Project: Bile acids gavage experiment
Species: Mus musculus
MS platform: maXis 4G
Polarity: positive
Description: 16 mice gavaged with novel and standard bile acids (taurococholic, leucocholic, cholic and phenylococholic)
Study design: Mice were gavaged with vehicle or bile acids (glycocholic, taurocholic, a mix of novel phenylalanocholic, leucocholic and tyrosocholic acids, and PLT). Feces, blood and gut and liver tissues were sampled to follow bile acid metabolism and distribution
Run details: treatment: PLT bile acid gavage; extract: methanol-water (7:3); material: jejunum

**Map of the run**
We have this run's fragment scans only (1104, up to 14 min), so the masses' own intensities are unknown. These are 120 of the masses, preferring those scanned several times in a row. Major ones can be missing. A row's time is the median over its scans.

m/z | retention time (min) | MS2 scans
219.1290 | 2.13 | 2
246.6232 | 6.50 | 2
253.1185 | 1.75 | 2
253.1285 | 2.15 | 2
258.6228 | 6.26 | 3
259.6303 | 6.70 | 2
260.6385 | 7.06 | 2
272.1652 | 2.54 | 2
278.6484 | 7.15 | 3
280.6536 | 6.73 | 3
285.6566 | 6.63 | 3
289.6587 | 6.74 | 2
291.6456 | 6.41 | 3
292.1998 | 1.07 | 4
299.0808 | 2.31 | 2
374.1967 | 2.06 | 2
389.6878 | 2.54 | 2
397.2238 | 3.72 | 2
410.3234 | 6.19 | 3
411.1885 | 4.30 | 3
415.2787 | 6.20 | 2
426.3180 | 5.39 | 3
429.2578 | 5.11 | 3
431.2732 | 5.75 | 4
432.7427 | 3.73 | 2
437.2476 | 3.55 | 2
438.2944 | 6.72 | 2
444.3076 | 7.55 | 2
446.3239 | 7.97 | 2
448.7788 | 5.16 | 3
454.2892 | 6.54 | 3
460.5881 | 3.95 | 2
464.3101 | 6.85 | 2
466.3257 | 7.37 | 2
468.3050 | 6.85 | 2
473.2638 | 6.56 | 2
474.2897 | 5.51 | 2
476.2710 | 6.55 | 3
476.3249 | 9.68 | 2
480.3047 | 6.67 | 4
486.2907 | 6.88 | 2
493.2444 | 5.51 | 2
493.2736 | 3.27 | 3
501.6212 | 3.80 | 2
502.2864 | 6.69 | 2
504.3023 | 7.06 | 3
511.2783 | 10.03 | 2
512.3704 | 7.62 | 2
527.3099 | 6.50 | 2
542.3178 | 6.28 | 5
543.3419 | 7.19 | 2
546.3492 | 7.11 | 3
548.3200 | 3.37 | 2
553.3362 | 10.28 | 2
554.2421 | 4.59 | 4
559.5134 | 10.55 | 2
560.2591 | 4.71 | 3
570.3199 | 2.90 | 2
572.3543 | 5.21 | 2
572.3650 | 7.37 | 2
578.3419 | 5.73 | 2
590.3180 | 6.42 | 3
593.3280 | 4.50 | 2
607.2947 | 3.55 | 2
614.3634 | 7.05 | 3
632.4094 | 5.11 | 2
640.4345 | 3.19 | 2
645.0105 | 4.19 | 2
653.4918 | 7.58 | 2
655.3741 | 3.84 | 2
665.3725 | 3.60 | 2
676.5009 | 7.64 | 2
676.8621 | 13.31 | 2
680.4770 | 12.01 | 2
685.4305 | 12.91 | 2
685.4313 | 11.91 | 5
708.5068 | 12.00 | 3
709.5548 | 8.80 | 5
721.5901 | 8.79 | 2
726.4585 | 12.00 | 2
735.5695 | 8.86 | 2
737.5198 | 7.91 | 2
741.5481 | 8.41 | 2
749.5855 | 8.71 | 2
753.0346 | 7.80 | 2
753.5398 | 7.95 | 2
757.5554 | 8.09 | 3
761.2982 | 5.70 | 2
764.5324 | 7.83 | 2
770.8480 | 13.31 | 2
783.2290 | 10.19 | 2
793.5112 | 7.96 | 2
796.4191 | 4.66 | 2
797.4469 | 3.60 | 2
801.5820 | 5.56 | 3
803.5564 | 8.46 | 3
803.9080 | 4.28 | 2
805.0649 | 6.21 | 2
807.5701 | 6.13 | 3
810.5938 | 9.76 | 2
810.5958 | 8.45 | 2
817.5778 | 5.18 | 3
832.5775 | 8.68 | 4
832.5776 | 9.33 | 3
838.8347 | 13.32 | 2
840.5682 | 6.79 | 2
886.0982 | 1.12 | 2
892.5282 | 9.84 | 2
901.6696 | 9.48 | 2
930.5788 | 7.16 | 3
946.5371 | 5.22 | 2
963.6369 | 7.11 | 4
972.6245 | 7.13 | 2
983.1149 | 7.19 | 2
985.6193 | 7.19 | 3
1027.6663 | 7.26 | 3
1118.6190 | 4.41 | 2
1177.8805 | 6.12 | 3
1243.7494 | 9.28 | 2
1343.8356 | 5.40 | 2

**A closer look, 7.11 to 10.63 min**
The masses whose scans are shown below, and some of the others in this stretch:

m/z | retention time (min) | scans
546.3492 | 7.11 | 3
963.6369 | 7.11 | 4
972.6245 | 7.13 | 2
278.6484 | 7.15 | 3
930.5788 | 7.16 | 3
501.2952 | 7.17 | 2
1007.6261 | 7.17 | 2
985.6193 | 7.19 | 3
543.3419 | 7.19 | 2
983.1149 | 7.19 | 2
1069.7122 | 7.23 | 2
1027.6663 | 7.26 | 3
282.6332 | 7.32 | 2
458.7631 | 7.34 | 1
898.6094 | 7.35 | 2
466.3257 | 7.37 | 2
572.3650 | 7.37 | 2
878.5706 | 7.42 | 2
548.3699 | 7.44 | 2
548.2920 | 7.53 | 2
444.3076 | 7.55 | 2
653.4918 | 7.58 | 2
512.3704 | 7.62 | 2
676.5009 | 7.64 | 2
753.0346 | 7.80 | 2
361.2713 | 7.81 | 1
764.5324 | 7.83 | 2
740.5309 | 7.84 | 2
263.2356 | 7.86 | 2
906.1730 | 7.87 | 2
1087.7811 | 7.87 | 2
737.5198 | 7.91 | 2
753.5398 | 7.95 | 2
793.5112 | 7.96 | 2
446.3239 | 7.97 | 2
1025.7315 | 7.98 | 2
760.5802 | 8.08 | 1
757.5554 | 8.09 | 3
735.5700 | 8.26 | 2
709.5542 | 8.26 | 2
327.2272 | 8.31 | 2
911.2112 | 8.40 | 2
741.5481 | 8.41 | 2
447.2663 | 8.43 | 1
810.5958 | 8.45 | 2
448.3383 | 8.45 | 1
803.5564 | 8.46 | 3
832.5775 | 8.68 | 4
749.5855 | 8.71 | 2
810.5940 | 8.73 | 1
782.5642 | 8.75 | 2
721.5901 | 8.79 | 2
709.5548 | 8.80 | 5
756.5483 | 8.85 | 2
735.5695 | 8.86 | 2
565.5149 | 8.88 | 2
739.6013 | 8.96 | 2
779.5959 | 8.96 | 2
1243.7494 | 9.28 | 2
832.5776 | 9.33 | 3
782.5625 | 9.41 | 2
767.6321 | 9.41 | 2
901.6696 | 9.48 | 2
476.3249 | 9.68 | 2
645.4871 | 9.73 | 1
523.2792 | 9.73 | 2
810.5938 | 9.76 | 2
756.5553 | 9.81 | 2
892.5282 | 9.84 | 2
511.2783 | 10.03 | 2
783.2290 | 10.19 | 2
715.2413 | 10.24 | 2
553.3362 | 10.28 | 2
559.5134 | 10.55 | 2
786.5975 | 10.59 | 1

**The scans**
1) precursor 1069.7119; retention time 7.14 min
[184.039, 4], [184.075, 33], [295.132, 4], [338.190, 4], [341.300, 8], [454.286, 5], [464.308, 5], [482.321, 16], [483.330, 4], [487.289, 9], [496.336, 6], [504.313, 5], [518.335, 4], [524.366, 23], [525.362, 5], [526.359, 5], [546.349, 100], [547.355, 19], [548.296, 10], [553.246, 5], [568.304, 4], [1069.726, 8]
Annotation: Ion formula C52H108N2NaO14P2+; adduct and structure open. This ion alone may not settle the call. Much of the strong signal is not assigned to this ion.

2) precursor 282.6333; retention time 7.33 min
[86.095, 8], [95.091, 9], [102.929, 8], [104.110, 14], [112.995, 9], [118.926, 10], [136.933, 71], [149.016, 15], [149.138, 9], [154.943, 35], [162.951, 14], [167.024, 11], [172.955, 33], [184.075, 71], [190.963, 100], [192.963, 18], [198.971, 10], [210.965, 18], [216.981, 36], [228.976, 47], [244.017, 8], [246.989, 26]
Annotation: Likely inorganic or metal-containing ion. A better scan would help confirm this.

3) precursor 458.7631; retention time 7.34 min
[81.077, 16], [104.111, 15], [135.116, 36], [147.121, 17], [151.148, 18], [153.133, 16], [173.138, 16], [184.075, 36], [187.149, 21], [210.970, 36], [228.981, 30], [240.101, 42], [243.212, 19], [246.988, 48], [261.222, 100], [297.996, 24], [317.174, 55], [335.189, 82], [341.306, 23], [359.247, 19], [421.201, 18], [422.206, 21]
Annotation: Formula: undetermined. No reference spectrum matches.

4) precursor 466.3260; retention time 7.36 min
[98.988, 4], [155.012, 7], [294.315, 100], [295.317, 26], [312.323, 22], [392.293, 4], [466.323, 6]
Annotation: Ion formula C23H49NO6P+; adduct and structure open. A better scan would help confirm this.

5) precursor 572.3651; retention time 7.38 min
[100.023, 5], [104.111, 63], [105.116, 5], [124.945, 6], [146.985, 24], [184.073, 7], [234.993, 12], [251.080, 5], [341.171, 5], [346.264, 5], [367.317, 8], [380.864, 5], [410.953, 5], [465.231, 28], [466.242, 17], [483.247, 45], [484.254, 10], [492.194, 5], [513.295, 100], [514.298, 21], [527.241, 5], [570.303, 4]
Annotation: Tentative composition C28H56NNaO7P+. A better scan would help confirm this. Much of the strong signal is not assigned to this ion.

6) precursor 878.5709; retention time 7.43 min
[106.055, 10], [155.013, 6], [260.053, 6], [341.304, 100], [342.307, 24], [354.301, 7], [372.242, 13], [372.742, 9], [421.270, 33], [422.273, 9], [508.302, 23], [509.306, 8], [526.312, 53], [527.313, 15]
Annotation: Tentative composition C45H85NO13P+. A better scan would help confirm this.

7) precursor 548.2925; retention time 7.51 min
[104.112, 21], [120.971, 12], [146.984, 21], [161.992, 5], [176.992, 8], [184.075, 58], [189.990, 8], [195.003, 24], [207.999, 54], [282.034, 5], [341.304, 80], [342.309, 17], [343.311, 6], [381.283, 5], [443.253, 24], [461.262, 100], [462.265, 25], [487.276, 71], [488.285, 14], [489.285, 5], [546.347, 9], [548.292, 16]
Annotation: Ion formula C24H48NNaO9P+; adduct and structure open.

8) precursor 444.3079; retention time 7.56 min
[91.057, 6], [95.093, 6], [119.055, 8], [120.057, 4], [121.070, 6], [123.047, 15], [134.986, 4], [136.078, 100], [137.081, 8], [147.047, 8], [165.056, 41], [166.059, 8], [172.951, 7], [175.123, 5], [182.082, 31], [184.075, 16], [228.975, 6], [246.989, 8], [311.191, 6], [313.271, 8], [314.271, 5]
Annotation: Ion formula C27H42NO4+; adduct and structure open. Much of the strong signal is not assigned to this ion.

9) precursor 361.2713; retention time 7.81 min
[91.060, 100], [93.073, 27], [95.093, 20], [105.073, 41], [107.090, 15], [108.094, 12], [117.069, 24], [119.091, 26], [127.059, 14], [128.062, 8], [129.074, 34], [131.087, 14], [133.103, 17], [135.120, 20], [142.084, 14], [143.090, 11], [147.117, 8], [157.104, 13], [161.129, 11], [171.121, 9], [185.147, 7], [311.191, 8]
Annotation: Tentative composition C23H37O3+. Much of the strong signal is not assigned to this ion.

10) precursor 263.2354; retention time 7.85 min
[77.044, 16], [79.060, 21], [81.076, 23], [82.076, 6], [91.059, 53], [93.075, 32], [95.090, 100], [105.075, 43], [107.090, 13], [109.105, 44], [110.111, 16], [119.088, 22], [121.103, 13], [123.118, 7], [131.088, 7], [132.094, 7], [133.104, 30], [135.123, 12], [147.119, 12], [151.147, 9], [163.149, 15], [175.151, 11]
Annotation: Tentative composition C18H31O+. Much of the strong signal is not assigned to this ion.

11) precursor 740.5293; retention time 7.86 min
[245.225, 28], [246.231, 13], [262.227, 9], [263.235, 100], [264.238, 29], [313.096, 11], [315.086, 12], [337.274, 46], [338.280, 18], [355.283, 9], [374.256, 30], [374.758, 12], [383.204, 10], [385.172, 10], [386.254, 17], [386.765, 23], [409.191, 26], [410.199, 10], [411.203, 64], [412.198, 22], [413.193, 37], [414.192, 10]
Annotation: Formula: undetermined. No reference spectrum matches.

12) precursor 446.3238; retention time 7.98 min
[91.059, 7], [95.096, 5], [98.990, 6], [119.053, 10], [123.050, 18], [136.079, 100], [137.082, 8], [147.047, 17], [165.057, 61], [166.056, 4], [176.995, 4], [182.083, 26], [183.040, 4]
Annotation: Ion formula C27H44NO4+; adduct and structure open. A better scan would help confirm this. Much of the strong signal is not assigned to this ion.

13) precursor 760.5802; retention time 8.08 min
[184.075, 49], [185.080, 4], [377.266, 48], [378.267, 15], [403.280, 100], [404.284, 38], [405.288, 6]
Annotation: Ion formula C42H83NO8P+; adduct and structure open.

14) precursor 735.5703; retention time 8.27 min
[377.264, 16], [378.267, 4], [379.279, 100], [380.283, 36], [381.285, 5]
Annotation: Tentative composition C42H80NaO8+. A better scan would help confirm this.

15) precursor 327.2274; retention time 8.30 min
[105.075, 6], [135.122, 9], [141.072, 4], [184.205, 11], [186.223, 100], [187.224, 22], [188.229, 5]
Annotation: Tentative composition C20H32NaO2+. A better scan would help confirm this.

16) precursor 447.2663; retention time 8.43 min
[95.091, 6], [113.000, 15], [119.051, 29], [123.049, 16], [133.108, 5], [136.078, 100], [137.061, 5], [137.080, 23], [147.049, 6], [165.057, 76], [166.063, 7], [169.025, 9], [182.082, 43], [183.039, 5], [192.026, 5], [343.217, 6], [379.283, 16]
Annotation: Low-mass fragments fit 169.025 C6H5N2O4+, 137.061 C8H9O2+. Formula: undetermined. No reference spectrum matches.

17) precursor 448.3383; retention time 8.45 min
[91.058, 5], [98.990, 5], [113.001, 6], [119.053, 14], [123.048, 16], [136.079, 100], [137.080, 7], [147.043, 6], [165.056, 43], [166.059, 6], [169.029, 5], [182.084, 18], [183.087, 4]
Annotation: C27H45NO4, [M+H]+, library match (level 2). SMILES CCCCCCCCCCCCCCCCCC(=O)NC(Cc1ccc(O)cc1)C(=O)O Chain, branch and double-bond positions are not determined.
Peak formulas, by exact mass:
- 165.056 C9H9O3+

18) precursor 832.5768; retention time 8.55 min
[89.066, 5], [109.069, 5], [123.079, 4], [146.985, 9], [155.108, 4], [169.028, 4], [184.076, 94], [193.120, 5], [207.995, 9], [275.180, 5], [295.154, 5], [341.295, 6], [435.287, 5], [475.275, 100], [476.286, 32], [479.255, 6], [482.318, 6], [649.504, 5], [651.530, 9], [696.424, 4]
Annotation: Tentative composition C48H83NO8P+.

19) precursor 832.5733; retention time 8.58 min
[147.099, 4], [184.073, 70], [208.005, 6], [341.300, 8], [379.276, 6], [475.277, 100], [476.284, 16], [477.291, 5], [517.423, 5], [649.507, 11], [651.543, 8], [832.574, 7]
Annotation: Ion formula C46H84NNaO8P+; adduct and structure open. This ion alone may not settle the call.

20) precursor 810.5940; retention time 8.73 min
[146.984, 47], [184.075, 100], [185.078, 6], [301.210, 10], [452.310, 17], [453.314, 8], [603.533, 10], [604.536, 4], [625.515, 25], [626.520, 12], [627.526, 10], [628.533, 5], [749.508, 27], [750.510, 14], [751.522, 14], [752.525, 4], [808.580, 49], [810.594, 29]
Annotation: Probably PC 38:4, C46H84NO8P, as [M+H]+.
Peak formulas, by exact mass:
- 146.984 C4H4O4P+
- 184.075 C5H15NO4P+
- 627.526 C40H69NO4+•
- 628.533 C40H70NO4+ (C6H15O4P lost)

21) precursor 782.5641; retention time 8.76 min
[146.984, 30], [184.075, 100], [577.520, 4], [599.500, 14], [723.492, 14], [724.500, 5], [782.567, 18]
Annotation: Ion formula C42H82NNaO8P+; adduct and structure open. Class: Glycerophospholipids.

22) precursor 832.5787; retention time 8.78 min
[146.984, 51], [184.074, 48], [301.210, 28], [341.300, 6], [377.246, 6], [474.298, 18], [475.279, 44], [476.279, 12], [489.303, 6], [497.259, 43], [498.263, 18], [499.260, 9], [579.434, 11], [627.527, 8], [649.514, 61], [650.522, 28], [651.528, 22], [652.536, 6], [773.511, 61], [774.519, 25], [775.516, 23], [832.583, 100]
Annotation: Elutes with scan 20, and the two masses fit one molecule, C46H84NO8P, as [M+H]+ there and [M+Na]+ here. A weak lead: PC 38:4, C46H84NO8P, [M+Na]+. This ion alone may not settle the call.
Peak formulas, by exact mass:
- 476.279 C23H43NO7P+
- 773.511 C43H75NaO8P+ (C3H9N lost)
- 774.519 C43H76NaO8P+•
- 775.516 C42H75NNaO8P+•
- 832.583 precursor

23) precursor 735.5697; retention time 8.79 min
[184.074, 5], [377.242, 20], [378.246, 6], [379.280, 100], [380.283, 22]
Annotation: Tentative composition C42H80NaO8+. A better scan would help confirm this.

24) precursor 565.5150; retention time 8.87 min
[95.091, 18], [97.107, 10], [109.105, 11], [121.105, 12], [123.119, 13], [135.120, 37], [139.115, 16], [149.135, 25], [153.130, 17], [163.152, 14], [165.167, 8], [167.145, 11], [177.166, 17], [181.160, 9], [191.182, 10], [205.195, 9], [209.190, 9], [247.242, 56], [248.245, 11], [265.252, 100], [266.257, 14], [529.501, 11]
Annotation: Tentative composition C36H69O4+. A better scan would help confirm this. Much of the strong signal is not assigned to this ion.

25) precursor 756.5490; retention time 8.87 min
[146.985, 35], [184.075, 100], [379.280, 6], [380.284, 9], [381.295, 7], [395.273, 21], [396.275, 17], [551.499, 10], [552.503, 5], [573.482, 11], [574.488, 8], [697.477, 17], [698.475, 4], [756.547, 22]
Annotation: Probably PC 34:3, C42H78NO8P, as [M+H]+.
Peak formulas, by exact mass:
- 146.985 C4H4O4P+
- 184.075 C5H15NO4P+
- 396.275 C22H38NO5+
- 574.488 C36H64NO4+ (C6H15O4P lost)

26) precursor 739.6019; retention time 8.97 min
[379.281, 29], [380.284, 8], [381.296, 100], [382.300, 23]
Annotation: Ion formula C42H84NaO8+; adduct and structure open. A better scan would help confirm this.

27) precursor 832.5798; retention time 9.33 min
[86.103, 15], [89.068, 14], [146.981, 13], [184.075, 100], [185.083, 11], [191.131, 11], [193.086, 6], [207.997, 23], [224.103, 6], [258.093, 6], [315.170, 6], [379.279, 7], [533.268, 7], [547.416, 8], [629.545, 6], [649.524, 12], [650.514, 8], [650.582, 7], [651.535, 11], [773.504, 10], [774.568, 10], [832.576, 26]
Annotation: Tentative composition C48H83NO8P+.

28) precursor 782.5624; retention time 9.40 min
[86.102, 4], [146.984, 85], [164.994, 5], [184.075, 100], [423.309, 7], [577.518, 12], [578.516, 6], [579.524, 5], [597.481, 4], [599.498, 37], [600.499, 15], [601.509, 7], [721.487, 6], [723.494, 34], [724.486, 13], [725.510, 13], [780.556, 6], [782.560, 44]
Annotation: Ion formula C42H82NNaO8P+; adduct and structure open. Class: Glycerophospholipids.
Peak formulas, by exact mass:
- 423.309 C23H44NaO5+
- 577.518 C35H70NaO4+
- 723.494 C39H73NaO8P+ (C3H9N lost)
- 725.510 C39H75NaO8P+ (C3H7N lost)

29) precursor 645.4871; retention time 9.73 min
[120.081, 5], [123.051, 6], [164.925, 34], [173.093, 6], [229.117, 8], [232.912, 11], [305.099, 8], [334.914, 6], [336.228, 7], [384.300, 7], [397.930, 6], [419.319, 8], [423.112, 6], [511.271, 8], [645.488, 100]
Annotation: Low-mass fragments fit 173.093 C7H13N2O3+, 120.081 C8H10N+. Formula: undetermined. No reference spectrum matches.

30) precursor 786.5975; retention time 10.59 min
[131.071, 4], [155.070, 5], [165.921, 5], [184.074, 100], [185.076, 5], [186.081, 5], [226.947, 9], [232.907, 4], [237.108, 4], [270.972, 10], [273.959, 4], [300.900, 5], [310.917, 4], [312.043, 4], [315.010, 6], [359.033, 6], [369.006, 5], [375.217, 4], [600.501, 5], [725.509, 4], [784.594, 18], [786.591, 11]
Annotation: Lipid: PC 36:2 (C44H84NO8P, [M+H]+). Only the total of carbons and double bonds is known.
Peak formulas, by exact mass:
- 131.071 C6H11O3+
- 184.074 C5H15NO4P+

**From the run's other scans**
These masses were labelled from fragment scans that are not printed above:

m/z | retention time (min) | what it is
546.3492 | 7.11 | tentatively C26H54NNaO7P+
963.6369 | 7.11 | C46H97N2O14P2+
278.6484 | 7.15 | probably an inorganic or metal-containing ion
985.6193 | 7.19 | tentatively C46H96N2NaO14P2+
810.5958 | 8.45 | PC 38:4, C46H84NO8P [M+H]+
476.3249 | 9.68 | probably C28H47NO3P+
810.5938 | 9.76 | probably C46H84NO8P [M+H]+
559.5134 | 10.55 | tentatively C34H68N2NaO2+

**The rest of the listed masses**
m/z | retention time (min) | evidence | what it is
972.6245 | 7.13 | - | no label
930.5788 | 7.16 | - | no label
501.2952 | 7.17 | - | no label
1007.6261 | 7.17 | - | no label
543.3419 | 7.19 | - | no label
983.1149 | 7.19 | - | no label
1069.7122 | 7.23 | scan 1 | probably C52H108N2NaO14P2+ (the spectrum may be mixed)
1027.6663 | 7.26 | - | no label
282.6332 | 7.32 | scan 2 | probably an inorganic or metal-containing ion
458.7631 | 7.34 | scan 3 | no label
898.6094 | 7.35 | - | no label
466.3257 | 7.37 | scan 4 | probably C23H49NO6P+
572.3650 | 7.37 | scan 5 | tentatively C28H56NNaO7P+ (the spectrum may be mixed)
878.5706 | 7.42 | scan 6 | tentatively C45H85NO13P+
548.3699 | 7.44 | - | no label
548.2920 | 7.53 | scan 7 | probably C24H48NNaO9P+
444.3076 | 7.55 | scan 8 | probably C27H42NO4+ (the spectrum may be mixed)
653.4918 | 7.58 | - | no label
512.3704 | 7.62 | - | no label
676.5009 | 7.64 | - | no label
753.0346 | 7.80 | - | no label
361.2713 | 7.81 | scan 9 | tentatively C23H37O3+ (the spectrum may be mixed)
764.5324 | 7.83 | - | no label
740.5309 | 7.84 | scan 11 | no label
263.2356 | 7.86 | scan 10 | tentatively C18H31O+ (the spectrum may be mixed)
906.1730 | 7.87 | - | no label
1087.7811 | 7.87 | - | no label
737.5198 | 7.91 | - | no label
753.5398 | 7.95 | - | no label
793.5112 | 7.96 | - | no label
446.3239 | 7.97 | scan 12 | probably C27H44NO4+ (the spectrum may be mixed)
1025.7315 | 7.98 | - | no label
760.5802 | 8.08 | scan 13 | probably C42H83NO8P+
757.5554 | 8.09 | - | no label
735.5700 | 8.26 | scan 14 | tentatively C42H80NaO8+
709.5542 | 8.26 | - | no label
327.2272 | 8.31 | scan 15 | tentatively C20H32NaO2+
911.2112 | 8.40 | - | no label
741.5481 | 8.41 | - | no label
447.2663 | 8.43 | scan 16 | no label
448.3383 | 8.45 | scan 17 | putatively CCCCCCCCCCCCCCCCCC(=O)NC(Cc1ccc(O)cc1)C(=O)O or an isomer, C27H45NO4 [M+H]+
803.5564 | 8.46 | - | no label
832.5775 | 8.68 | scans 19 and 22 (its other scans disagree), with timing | probably [M+Na]+ of the molecule that gives 810.5940 (likely PC 38:4)
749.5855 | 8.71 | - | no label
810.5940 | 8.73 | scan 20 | likely PC 38:4, C46H84NO8P [M+H]+
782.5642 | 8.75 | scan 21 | C42H82NNaO8P+
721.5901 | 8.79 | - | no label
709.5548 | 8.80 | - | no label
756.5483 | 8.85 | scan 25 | likely PC 34:3, C42H78NO8P [M+H]+
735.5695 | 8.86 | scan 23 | tentatively C42H80NaO8+
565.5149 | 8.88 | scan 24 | tentatively C36H69O4+ (the spectrum may be mixed)
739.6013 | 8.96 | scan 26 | probably C42H84NaO8+
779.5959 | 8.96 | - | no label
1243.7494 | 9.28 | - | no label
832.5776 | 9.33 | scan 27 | tentatively C48H83NO8P+
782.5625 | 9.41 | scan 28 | C42H82NNaO8P+
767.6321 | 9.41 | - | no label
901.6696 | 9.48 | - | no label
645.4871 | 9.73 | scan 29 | no label
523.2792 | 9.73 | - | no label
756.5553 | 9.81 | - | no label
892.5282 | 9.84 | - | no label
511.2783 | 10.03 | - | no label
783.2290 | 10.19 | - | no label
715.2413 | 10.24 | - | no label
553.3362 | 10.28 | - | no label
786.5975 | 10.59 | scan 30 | PC 36:2, C44H84NO8P [M+H]+

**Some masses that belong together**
- At 8.73 min, 2 masses probably come from one molecule, likely PC 38:4 (C46H84NO8P): 810.5940 [M+H]+ and 832.5775 [M+Na]+.